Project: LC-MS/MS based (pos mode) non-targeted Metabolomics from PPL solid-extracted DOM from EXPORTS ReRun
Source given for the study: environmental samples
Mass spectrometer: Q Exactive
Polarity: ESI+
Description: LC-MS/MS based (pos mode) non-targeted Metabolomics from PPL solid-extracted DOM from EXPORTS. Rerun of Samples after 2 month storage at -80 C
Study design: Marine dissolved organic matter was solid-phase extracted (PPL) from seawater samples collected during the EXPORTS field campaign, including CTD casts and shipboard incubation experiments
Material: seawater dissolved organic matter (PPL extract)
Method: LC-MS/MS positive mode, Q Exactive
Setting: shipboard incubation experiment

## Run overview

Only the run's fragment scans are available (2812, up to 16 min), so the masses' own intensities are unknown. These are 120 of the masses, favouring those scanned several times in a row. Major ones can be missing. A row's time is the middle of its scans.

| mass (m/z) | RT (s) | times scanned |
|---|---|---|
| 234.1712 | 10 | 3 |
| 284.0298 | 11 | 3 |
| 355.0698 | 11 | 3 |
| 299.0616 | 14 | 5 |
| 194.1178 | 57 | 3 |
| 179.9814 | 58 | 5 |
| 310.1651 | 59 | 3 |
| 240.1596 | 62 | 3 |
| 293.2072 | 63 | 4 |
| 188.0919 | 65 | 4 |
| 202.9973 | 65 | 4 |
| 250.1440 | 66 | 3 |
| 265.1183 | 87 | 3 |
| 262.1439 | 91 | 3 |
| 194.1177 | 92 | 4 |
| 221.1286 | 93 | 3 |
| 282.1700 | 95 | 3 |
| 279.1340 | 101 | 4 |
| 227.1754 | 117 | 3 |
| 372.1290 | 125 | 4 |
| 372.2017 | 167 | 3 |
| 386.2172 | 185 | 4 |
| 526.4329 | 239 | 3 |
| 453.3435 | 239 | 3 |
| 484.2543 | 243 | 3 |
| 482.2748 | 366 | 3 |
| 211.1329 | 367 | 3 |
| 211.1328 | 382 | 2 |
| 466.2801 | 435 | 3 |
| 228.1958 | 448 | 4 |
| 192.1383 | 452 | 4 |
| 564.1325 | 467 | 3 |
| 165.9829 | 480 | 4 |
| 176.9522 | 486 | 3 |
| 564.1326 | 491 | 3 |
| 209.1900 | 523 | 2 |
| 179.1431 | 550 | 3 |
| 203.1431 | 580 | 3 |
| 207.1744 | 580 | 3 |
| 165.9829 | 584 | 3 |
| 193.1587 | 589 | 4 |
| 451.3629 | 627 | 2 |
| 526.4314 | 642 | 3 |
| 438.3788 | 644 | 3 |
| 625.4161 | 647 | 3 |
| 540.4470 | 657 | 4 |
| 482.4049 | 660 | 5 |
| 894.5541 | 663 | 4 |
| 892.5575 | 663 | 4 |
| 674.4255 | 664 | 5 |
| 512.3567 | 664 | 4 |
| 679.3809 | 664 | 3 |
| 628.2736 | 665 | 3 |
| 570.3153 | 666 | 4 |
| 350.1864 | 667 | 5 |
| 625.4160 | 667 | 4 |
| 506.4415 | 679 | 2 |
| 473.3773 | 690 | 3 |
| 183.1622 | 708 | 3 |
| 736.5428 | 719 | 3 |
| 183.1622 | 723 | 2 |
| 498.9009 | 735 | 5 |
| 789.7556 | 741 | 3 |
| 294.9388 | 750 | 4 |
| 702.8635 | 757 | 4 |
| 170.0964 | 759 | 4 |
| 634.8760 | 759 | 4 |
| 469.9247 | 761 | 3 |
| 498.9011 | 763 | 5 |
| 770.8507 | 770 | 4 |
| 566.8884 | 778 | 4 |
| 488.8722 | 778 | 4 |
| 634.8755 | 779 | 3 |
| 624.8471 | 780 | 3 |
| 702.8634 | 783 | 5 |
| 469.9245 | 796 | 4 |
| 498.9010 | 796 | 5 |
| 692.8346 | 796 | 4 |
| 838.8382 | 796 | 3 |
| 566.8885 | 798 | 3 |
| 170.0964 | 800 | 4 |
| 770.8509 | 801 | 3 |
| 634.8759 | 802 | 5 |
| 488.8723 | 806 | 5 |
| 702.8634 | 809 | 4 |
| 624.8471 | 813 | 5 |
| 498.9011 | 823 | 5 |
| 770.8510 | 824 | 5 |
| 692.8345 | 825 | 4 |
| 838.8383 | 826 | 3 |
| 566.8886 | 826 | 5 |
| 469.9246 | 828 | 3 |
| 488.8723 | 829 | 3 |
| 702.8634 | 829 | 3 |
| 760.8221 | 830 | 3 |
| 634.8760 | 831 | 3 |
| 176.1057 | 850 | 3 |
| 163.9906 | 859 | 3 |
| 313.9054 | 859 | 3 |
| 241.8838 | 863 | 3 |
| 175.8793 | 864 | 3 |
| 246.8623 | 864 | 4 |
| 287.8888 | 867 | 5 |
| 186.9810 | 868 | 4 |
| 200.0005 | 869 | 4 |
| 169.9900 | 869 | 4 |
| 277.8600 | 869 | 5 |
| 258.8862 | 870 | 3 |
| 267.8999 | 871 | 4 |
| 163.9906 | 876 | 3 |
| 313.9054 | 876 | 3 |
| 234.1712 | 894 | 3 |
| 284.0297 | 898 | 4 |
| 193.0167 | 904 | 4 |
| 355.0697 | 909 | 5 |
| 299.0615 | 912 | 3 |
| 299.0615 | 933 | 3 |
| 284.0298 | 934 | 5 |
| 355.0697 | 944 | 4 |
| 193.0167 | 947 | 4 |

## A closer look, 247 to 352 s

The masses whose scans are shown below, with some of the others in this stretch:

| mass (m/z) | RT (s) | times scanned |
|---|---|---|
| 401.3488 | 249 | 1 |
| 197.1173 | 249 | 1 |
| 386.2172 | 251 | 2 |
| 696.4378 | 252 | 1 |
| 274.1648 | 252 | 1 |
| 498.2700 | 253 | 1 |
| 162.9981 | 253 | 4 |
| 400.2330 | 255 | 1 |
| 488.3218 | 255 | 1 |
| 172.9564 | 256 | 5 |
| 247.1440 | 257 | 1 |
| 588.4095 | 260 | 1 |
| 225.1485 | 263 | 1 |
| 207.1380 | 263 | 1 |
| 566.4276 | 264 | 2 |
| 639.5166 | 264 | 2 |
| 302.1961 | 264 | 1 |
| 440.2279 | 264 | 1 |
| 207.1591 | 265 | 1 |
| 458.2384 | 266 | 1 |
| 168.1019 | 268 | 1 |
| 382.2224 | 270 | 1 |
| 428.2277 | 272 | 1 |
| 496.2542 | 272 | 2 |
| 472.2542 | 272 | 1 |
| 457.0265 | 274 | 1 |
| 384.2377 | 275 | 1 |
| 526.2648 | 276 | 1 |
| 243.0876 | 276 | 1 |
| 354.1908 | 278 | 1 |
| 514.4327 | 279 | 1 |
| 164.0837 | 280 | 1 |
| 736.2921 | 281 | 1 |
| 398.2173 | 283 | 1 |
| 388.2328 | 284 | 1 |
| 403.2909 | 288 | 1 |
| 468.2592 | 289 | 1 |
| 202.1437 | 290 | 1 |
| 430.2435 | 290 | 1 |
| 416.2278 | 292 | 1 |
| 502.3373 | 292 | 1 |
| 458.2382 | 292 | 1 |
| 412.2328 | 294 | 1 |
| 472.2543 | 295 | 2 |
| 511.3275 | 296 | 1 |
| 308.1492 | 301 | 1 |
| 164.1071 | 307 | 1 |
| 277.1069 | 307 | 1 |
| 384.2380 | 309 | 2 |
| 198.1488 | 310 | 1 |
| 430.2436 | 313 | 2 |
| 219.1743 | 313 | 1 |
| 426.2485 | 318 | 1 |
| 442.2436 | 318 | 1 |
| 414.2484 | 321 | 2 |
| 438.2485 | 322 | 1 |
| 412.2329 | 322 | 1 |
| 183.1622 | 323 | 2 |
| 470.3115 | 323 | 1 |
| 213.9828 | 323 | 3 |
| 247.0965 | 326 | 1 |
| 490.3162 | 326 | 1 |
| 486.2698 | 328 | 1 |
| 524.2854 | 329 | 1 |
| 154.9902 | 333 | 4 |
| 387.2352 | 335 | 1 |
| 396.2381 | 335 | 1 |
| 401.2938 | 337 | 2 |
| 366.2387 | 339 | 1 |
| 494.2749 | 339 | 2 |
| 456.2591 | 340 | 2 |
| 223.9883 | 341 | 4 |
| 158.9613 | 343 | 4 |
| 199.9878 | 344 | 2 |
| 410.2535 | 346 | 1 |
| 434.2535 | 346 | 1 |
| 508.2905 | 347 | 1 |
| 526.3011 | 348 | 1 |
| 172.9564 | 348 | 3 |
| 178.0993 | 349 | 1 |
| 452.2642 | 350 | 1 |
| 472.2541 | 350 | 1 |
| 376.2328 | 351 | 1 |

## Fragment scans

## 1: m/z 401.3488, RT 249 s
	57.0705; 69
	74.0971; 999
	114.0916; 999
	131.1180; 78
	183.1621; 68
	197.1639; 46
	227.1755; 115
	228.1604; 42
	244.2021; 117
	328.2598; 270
Fragments with one fitting formula: 131.1180 C6H15N2O+, 114.0916 C6H12NO+. No confident formula. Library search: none.

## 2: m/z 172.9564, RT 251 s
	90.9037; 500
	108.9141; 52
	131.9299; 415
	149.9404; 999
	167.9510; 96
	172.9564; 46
Likely inorganic or metal-containing ion.

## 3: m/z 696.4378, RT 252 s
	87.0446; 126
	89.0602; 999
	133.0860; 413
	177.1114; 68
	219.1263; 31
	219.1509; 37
Fragment formulas: 133.0860 C6H13O3+, 89.0602 C4H9O2+, 87.0446 C4H7O2+. Likely HO-PEG15-OH, OCCOCCOCCOCCOCCOCCOCCOCCOCCOCCOCCOCCOCCOCCOCCO (C30H62O16, [M+NH4]+).
Structure candidates for C30H62O16 [M+NH4]+, most likely first:
  HO-PEG15-OH, OCCOCCOCCOCCOCCOCCOCCOCCOCCOCCOCCOCCOCCOCCOCCO 88%
  other 12%

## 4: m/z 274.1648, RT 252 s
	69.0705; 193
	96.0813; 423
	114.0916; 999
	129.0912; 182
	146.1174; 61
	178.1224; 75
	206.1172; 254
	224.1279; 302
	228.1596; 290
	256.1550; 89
Losses from the precursor: CH2O2 to 228.1596. Fragment formulas: 224.1279 C12H18NO3+, 114.0916 C6H12NO+, 96.0813 C6H10N+. Tentatively 6-[(6-methoxy-6-oxohexyl)amino]-6-oxohexanoic acid, COC(=O)CCCCCNC(=O)CCCCC(=O)O (C13H23NO5, [M+H]+). Class: Fatty Acyls.
Structure candidates for C13H23NO5 [M+H]+, most likely first:
  6-[(6-methoxy-6-oxohexyl)amino]-6-oxohexanoic acid, COC(=O)CCCCCNC(=O)CCCCC(=O)O 67%
  other 33%

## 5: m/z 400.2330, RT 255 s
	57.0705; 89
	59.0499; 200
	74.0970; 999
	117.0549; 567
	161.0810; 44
Tentative composition C20H34NO7+.

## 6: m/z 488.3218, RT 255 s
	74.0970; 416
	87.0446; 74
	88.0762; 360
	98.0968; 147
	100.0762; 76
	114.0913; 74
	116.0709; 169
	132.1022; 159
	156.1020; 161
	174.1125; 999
Fragment formulas: 174.1125 C8H16NO3+, 88.0762 C4H10NO+, 74.0970 C4H12N+. Tentative composition C25H46NO8+.

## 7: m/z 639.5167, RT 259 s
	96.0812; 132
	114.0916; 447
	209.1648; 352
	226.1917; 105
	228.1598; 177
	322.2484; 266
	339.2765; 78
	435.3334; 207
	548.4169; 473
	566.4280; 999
Fragments with one fitting formula: 114.0916 C6H12NO+, 96.0812 C6H10N+. No confident formula. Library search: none.

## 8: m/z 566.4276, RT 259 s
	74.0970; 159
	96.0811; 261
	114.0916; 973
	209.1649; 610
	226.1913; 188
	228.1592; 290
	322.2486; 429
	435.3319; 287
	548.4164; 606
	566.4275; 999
Tentatively O=C1CCCCCNC(=O)CCCCCNC(=O)CCCCCNC(=O)CCCCCNC(=O)CCCCCN1 (C30H55N5O5, [M+H]+).
Structure candidates for C30H55N5O5 [M+H]+, most likely first:
  O=C1CCCCCNC(=O)CCCCCNC(=O)CCCCCNC(=O)CCCCCNC(=O)CCCCCN1 58%
  other 42%

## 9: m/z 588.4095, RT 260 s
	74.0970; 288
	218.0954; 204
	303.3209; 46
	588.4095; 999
Comes out with scan 8, and together they fit one molecule, C30H55N5O5, as [M+H]+ there and [M+Na]+ here. Tentatively O=C1CCCCCNC(=O)CCCCCNC(=O)CCCCCNC(=O)CCCCCNC(=O)CCCCCN1 (C30H55N5O5, [M+Na]+). This ion alone may not settle the call.

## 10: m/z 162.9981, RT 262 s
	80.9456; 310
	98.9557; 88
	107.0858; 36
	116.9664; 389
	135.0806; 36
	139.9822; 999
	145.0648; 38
Likely inorganic or metal-containing ion.

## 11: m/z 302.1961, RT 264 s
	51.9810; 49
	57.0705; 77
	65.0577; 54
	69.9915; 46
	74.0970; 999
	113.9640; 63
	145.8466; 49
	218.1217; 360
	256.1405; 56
Tentative composition C15H28NO5+. This scan alone may not settle the call.

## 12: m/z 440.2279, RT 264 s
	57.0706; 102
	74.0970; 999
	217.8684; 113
Fragments: 74.0970 C4H12N+, 57.0706 C4H9+. Ion C22H34NO8+, likely [M+H]+ of C22H33NO8; structure open.
Structure candidates for C22H30O8 [M+NH4]+, most likely first:
  Valtrate, CC(=O)OCC1=COC(OC(=O)CC(C)C)C2C1=CC(OC(=O)CC(C)C)C21CO1 13%
  other 87%

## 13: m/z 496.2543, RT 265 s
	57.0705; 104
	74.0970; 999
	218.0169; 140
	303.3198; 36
Peaks explained: 74.0970 C4H12N+, 57.0705 C4H9+. Tentative composition C25H38NO9+.

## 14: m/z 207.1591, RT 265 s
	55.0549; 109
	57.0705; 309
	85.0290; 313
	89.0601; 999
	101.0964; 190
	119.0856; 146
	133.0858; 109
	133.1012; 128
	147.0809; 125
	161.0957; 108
Assigned product ions: 119.0856 C9H11+, 101.0964 C6H13O+, 89.0601 C4H9O2+, 85.0290 C4H5O2+, 57.0705 C4H9+, 55.0549 C4H7+. [M+H]+ of C10H22O4; probably Triethylene glycol monobutyl ether, CCCCOCCOCCOCCO or a near isomer.
Structure candidates for C10H22O4 [M+H]+, most likely first:
  Triethylene glycol monobutyl ether, CCCCOCCOCCOCCO 48%
  other 52%

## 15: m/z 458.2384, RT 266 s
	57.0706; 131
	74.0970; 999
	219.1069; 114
Tentative composition C22H36NO9+. This ion alone may not settle the call.

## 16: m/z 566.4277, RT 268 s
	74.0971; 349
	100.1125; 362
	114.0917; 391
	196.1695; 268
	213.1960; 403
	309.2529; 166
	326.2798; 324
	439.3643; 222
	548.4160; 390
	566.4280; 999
Assigned product ions: 326.2798 C18H36N3O2+, 213.1960 C12H25N2O+, 196.1695 C12H22NO+, 114.0917 C6H12NO+, 100.1125 C6H14N+, 74.0971 C4H12N+. Ion C30H56N5O5+, likely [M+H]+ of C30H55N5O5; structure open.

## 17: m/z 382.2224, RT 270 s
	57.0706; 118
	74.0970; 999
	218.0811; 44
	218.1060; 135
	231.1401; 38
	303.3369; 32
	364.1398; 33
Tentative composition C20H32NO6+. This ion alone may not settle the call.

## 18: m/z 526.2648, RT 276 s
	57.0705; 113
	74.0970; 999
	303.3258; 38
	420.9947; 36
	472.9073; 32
Fragments with one fitting formula: 74.0970 C4H12N+. Tentative formulas, best first: C26H40NO10+ 0.36. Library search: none.

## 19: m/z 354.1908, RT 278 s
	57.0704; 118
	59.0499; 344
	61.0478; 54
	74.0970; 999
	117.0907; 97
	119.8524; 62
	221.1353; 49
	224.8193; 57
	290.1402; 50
Ion formula C18H28NO6+; adduct and structure open. This scan alone may not settle the call.

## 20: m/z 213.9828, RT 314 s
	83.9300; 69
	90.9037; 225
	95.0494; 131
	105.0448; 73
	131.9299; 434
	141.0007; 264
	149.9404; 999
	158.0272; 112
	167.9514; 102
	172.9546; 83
No confident formula. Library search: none.

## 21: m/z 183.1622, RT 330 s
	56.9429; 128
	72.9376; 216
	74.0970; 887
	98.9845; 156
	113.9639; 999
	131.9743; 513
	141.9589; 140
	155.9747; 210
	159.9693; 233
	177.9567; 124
Fragments with one fitting formula: 74.0970 C4H12N+. No confident formula. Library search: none.

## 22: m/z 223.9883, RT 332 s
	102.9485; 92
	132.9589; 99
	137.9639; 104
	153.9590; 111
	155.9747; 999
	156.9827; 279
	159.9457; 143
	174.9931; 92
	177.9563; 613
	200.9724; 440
Likely inorganic or metal-containing ion.

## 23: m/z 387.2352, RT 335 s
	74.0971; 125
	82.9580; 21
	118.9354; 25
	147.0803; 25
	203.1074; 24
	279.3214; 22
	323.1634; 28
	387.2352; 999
Ion formula C18H36NaO7+; adduct and structure open. This ion alone may not settle the call.

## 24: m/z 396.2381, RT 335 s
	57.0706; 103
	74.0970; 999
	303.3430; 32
Assigned product ions: 74.0970 C4H12N+, 57.0706 C4H9+. Tentative composition C21H34NO6+.

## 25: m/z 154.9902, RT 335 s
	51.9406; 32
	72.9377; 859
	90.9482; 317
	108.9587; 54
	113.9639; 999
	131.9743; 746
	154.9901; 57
Likely inorganic or metal-containing ion.

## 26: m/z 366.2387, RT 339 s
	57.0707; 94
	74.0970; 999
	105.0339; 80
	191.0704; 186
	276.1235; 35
Tentative composition C19H32N3O4+. This ion alone may not settle the call.

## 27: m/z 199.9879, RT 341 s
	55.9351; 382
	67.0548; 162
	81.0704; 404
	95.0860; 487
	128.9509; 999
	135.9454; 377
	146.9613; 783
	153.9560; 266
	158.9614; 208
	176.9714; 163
Probably not a sample metabolite as such: iron adduct ion, FeC5H8N2O3+.

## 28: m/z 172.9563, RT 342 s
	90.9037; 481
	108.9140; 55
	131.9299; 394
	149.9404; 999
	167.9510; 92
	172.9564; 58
Likely inorganic or metal-containing ion.

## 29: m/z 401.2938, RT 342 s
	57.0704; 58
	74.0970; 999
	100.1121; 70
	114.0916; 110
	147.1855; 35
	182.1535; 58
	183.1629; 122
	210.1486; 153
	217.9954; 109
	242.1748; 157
Fragments with one fitting formula: 114.0916 C6H12NO+, 100.1121 C6H14N+, 74.0970 C4H12N+, 57.0704 C4H9+. No confident formula. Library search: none.

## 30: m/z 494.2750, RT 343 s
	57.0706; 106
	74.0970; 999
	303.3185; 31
Tentative composition C26H40NO8+. This scan alone may not settle the call.

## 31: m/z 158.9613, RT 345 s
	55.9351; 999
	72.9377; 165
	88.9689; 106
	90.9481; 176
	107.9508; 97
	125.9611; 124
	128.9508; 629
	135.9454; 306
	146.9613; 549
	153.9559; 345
Likely salt cluster ion.

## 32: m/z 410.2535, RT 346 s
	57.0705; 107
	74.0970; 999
Fragment formulas: 74.0970 C4H12N+, 57.0705 C4H9+. Tentative composition C22H36NO6+.

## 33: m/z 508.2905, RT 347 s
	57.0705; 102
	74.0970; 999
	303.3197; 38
Fragments with one fitting formula: 74.0970 C4H12N+. Tentative formulas, best first: C27H42NO8+ 0.36. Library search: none.

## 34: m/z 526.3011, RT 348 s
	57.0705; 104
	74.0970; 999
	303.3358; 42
Fragments with one fitting formula: 74.0970 C4H12N+. Tentative formulas, best first: C27H44NO9+ 0.30. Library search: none.

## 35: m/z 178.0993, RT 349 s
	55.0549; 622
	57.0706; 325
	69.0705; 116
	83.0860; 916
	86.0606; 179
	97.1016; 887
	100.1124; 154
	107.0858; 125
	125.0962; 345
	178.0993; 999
Ion C8H17ClNO+, likely [M+H]+ of C8H16ClNO; structure open.
Structure candidates for C8H16ClNO [M+H]+, most likely first:
  8-chlorooctanamide, NC(=O)CCCCCCCCl 34%
  3-chlorooctanamide, CCCCCC(Cl)CC(N)=O 6%
  other 60%

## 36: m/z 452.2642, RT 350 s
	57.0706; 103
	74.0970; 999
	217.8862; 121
Fragment formulas: 74.0970 C4H12N+, 57.0706 C4H9+. Tentative composition C24H38NO7+.

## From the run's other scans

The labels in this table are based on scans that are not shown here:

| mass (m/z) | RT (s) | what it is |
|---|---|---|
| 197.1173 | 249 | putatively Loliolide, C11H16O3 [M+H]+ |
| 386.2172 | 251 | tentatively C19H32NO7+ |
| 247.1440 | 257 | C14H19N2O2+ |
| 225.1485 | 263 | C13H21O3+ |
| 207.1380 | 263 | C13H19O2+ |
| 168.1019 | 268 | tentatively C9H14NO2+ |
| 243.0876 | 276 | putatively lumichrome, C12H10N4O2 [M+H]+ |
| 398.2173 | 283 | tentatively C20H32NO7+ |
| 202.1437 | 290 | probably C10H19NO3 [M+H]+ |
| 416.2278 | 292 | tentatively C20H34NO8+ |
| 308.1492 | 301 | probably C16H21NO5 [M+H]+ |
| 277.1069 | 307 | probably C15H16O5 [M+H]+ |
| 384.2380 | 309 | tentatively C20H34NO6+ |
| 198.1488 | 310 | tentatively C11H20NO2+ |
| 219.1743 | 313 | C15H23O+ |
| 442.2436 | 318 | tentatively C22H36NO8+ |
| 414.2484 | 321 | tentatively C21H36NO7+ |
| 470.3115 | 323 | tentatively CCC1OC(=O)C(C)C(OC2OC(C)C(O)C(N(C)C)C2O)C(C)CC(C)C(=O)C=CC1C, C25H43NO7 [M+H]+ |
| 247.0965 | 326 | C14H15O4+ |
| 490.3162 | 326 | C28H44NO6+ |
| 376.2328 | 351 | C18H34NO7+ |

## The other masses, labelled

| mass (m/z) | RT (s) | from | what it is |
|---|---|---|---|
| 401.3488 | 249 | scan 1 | unknown |
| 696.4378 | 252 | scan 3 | likely HO-PEG15-OH, C30H62O16 [M+NH4]+, usually a lab contaminant |
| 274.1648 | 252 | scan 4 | tentatively 6-[(6-methoxy-6-oxohexyl)amino]-6-oxohexanoic acid, C13H23NO5 [M+H]+, usually a lab contaminant |
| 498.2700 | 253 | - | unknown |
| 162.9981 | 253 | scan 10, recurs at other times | probably an inorganic or metal-containing ion (perhaps background, or a peak's tail) |
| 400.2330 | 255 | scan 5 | tentatively C20H34NO7+ |
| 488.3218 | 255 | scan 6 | tentatively C25H46NO8+ |
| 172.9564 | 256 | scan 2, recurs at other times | probably an inorganic or metal-containing ion (perhaps background, or a peak's tail) |
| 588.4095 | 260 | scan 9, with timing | probably [M+Na]+ of the molecule that gives 566.4276 (C30H55N5O5), usually a lab contaminant |
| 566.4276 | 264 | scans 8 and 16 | tentatively O=C1CCCCCNC(=O)CCCCCNC(=O)CCCCCNC(=O)CCCCCNC(=O)CCCCCN1, C30H55N5O5 [M+H]+, usually a lab contaminant |
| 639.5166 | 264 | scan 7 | unknown |
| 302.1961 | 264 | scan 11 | tentatively C15H28NO5+ |
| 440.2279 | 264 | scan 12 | probably C22H33NO8 [M+H]+ |
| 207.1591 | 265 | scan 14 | likely Triethylene glycol monobutyl ether or an isomer, C10H22O4 [M+H]+, usually a lab contaminant |
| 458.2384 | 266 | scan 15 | tentatively C22H36NO9+ |
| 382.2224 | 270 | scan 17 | tentatively C20H32NO6+ |
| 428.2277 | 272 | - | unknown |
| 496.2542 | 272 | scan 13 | tentatively C25H38NO9+ |
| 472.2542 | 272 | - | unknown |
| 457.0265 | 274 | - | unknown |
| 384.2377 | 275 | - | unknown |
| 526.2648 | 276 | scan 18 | unknown |
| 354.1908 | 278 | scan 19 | probably C18H28NO6+ |
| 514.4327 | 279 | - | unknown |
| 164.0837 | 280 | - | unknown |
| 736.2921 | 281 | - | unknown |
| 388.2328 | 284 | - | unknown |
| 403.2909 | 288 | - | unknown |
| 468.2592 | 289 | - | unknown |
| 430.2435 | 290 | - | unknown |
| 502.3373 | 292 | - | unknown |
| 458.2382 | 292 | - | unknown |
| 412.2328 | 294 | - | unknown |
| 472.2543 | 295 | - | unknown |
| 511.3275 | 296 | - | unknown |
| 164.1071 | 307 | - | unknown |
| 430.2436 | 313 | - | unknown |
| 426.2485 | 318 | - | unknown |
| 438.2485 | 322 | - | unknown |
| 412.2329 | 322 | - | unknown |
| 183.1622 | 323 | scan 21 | unknown |
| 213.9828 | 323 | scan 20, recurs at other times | unknown (perhaps background, or a peak's tail) |
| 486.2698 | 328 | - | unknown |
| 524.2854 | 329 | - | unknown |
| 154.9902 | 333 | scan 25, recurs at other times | probably an inorganic or metal-containing ion (perhaps background, or a peak's tail) |
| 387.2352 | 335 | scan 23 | probably C18H36NaO7+ |
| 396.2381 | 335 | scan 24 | tentatively C21H34NO6+ |
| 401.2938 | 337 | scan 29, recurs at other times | unknown (perhaps background, or a peak's tail) |
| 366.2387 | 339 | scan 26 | tentatively C19H32N3O4+ |
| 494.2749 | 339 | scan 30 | tentatively C26H40NO8+ |
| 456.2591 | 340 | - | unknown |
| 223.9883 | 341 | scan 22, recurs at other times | probably an inorganic or metal-containing ion (perhaps background, or a peak's tail) |
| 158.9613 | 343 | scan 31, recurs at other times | probably a salt cluster ion (perhaps background, or a peak's tail) |
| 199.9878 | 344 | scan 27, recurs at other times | probably an iron adduct ion (perhaps background, or a peak's tail) |
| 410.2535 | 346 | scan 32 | tentatively C22H36NO6+ |
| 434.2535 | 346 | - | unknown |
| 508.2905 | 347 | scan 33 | unknown |
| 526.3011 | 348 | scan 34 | unknown |
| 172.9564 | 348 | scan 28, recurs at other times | probably an inorganic or metal-containing ion (perhaps background, or a peak's tail) |
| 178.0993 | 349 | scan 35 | probably C8H16ClNO [M+H]+ |
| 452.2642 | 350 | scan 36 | tentatively C24H38NO7+ |
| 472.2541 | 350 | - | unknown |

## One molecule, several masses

- At 264 s, 2 masses probably come from one molecule, tentatively O=C1CCCCCNC(=O)CCCCCNC(=O)CCCCCNC(=O)CCCCCNC(=O)CCCCCN1 (C30H55N5O5), usually a lab contaminant: 566.4276 [M+H]+ and 588.4095 [M+Na]+.